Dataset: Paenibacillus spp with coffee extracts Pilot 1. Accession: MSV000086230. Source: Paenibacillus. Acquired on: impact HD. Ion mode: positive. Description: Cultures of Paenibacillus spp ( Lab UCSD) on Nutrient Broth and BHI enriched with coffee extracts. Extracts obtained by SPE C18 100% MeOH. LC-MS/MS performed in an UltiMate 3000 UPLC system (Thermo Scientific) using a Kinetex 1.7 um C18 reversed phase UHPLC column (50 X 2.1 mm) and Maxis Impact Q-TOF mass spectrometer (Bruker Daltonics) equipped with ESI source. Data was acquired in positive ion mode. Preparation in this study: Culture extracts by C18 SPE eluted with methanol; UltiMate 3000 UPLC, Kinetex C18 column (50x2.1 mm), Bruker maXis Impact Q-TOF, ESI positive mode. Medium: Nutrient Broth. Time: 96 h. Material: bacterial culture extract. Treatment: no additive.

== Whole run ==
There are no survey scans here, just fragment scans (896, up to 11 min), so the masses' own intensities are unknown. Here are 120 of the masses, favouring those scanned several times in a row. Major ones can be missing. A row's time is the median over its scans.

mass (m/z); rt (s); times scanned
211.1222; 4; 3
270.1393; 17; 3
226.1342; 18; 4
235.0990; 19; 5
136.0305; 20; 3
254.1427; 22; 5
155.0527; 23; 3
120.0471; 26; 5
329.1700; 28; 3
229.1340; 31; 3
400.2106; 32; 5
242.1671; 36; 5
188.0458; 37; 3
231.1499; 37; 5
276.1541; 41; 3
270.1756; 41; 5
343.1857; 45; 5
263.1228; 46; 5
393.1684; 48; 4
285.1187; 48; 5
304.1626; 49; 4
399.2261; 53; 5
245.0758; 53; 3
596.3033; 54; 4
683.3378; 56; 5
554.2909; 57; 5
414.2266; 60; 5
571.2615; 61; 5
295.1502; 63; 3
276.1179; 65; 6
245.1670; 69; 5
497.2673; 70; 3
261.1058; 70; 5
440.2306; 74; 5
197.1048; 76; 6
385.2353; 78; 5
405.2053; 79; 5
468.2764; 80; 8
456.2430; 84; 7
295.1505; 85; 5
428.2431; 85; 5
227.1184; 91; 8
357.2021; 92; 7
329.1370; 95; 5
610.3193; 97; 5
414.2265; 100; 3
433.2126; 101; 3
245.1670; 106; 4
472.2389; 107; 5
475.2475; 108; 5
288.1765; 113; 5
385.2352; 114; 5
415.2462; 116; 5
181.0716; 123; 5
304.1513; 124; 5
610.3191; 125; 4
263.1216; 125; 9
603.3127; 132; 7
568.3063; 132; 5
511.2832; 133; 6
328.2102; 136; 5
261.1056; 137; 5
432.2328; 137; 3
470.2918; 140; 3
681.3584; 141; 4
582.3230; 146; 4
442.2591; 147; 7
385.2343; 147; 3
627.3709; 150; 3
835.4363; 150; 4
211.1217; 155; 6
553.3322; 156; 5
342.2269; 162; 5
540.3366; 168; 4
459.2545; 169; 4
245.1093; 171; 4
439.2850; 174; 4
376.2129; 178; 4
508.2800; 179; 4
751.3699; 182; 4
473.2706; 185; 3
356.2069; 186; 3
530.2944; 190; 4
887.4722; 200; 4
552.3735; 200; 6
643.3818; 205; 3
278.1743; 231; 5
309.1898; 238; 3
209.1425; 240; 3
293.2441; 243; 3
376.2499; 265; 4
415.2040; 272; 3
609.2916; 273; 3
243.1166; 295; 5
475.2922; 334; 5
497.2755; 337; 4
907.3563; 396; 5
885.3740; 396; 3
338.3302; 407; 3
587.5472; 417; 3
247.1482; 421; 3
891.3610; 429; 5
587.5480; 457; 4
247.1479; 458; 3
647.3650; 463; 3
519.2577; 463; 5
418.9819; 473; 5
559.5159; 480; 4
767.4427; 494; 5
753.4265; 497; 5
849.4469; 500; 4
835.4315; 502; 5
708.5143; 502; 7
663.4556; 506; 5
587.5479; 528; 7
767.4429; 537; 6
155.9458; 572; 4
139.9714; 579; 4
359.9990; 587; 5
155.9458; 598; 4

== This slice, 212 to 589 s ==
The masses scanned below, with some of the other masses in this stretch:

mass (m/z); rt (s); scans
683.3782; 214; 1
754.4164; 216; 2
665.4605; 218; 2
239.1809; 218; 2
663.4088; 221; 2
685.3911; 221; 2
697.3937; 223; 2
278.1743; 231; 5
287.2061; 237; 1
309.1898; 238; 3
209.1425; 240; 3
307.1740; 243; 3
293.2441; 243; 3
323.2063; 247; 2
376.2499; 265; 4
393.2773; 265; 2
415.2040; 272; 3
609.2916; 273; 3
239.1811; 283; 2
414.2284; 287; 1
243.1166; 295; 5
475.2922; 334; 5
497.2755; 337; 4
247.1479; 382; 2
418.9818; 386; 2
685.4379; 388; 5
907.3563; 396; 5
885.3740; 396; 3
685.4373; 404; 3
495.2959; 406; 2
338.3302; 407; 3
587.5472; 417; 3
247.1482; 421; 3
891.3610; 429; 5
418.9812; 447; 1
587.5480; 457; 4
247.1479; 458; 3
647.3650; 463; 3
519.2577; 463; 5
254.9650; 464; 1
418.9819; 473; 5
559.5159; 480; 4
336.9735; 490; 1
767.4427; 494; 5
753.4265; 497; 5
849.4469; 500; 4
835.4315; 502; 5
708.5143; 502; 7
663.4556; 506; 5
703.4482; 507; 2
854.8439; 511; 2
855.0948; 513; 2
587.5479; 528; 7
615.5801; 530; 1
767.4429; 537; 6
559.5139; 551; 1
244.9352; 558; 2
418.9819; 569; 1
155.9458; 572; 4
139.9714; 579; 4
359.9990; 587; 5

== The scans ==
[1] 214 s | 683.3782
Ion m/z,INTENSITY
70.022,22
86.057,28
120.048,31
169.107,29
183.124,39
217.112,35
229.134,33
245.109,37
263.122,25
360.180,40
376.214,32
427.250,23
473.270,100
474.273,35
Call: Formula: undetermined. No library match.

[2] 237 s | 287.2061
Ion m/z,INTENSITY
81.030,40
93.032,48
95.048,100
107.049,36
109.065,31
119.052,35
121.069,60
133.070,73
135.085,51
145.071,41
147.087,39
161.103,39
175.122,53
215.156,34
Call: Formula: undetermined. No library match.

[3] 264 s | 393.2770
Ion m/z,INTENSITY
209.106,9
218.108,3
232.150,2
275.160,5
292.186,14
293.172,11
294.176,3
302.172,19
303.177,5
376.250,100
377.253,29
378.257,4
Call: Losses from the precursor: NH3 to 376.250. Formula candidates: C22H37N2O4+ 0.34. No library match.

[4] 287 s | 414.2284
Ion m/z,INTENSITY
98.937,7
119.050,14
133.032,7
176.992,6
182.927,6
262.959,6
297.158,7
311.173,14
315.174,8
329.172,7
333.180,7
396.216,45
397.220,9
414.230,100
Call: Ion formula probably C24H32NO5+.

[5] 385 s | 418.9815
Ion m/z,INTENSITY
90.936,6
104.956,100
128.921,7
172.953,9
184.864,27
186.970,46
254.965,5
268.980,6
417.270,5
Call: Reads as inorganic or metal-containing ion. Confidence 0.80.

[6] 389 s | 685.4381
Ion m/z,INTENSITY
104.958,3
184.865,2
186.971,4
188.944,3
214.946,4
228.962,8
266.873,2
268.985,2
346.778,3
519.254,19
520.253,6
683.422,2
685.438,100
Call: Composition C42H63NaO4P+; not identified further. This ion alone may not settle the call.

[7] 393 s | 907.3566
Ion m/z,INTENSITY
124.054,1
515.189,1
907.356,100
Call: Ion formula probably C42H60NaO20+. A better scan would help confirm this.

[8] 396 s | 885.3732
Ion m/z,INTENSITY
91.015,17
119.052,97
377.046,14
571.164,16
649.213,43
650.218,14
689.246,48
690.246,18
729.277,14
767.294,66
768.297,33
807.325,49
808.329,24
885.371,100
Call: Ion formula probably C42H61O20+. This ion alone may not settle the call. Confidence 0.66.
Peak assignments:
- m/z 571.164 C25H31O15+
- m/z 649.213 C31H37O15+
- m/z 807.325 C36H55O20+ (C6H6 lost)
- m/z 885.371 C42H61O20+ (precursor)

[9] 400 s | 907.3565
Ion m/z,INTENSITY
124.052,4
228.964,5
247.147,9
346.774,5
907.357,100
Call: Ion formula probably C42H60NaO20+. A better scan would help confirm this. Confidence 0.69.
Peak assignments:
- m/z 124.052 C7H8O2+•
- m/z 247.147 C19H19+
- m/z 907.357 C42H60NaO20+ (precursor)

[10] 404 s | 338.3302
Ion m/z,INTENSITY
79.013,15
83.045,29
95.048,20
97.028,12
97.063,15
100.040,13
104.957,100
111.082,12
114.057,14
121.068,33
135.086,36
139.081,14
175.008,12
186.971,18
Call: Fragments with one fitting formula: 100.040 C4H6NO2+. Formula: undetermined. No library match.

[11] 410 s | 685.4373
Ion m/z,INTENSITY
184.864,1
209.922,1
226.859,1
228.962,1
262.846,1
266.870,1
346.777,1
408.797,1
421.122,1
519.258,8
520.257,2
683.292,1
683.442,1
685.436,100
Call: Ion formula probably C42H63NaO4P+. This ion alone may not settle the call.

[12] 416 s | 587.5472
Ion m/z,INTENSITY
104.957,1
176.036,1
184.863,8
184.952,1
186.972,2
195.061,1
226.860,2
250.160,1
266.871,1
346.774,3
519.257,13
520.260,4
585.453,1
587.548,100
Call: Reads as inorganic or metal-containing ion. A better scan would help confirm this. Confidence 0.78.

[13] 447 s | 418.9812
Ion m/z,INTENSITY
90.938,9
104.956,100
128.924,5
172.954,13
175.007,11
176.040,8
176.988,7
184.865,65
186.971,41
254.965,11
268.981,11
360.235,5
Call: Reads as inorganic or metal-containing ion. Confidence 0.80.

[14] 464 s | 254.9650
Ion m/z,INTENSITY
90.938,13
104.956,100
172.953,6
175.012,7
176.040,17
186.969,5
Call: Reads as inorganic or metal-containing ion. Confidence 0.80.

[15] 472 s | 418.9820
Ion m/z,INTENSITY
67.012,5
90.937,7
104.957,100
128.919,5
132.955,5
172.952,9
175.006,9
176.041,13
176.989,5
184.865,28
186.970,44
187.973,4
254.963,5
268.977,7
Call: Reads as inorganic or metal-containing ion. Confidence 0.80.

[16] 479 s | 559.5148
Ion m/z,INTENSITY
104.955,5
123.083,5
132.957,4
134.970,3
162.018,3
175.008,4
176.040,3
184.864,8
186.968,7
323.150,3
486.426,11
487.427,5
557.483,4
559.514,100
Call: Reads as inorganic or metal-containing ion. A better scan would help confirm this. Confidence 0.76.

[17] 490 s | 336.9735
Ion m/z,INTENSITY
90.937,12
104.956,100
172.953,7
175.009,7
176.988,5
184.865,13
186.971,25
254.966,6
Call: Reads as inorganic or metal-containing ion. Confidence 0.80.

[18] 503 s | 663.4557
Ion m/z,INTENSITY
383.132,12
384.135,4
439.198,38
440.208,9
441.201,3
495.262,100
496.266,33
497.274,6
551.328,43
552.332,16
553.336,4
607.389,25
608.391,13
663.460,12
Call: Ion formula probably C42H64O4P+. The call may need more than this one scan.

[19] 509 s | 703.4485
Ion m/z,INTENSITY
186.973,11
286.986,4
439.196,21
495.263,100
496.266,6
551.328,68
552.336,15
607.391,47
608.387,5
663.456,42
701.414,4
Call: Ion formula probably C42H65NaO5P+. Confidence 0.87.
Peak assignments:
- m/z 495.263 C28H41NaO4P+
- m/z 663.456 C42H64O4P+ (HNaO lost)

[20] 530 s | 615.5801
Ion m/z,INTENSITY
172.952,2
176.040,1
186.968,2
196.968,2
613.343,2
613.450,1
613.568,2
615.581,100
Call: Reads as inorganic or metal-containing ion. A better scan would help confirm this. Confidence 0.78.

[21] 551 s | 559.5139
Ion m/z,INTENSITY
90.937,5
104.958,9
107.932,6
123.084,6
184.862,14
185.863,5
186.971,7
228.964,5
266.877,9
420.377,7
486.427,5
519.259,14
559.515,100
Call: Reads as inorganic or metal-containing ion. Confidence 0.80.

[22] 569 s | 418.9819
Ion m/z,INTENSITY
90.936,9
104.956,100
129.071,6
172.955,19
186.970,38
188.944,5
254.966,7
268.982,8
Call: Reads as inorganic or metal-containing ion. Confidence 0.80.

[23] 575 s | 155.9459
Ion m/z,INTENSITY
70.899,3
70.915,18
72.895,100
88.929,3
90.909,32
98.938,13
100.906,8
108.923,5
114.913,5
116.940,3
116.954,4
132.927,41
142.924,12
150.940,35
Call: Reads as inorganic or metal-containing ion. Confidence 0.80.

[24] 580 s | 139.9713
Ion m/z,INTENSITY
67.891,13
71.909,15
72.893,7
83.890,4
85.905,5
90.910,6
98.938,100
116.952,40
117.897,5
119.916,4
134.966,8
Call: Reads as inorganic or metal-containing ion. Confidence 0.80.

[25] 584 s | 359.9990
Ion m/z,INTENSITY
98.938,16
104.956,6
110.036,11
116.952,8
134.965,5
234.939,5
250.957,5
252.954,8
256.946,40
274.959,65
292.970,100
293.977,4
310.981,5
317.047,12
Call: Reads as inorganic or metal-containing ion. Confidence 0.80.

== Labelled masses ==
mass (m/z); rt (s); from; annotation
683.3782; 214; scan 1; unassigned
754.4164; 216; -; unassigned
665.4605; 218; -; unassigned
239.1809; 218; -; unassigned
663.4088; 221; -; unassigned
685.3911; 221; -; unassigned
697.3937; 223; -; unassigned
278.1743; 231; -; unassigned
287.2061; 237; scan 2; unassigned
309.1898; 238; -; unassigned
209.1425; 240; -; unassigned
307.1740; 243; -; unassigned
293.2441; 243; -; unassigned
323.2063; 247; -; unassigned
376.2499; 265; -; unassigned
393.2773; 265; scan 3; unassigned
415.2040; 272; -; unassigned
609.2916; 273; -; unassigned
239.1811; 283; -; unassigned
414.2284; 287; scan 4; tentatively C24H32NO5+
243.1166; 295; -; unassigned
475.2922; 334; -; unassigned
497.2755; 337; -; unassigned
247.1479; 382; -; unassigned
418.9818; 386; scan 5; probably an inorganic or metal-containing ion
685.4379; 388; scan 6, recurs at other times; probably C42H63NaO4P+ (perhaps background, or a peak's tail)
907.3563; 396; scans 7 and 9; tentatively C42H60NaO20+
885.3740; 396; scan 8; tentatively C42H61O20+
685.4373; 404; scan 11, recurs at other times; tentatively C42H63NaO4P+ (perhaps background, or a peak's tail)
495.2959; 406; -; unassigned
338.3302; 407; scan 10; unassigned
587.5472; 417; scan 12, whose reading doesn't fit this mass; unassigned
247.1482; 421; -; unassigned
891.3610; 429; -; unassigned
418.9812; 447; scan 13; probably an inorganic or metal-containing ion
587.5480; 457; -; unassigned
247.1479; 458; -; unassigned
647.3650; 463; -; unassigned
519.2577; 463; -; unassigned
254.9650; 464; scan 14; probably an inorganic or metal-containing ion
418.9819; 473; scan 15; probably an inorganic or metal-containing ion
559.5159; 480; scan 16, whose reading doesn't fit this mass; unassigned
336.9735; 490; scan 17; probably an inorganic or metal-containing ion
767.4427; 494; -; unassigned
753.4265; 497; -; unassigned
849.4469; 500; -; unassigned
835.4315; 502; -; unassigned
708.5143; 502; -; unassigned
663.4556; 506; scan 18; tentatively C42H64O4P+
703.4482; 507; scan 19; tentatively C42H65NaO5P+
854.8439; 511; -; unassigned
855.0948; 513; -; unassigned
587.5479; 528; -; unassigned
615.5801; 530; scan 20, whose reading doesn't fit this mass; unassigned
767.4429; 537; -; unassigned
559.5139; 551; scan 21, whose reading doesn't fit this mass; unassigned
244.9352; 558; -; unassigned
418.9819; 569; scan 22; probably an inorganic or metal-containing ion
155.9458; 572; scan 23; probably an inorganic or metal-containing ion
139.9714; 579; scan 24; probably an inorganic or metal-containing ion
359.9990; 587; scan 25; probably an inorganic or metal-containing ion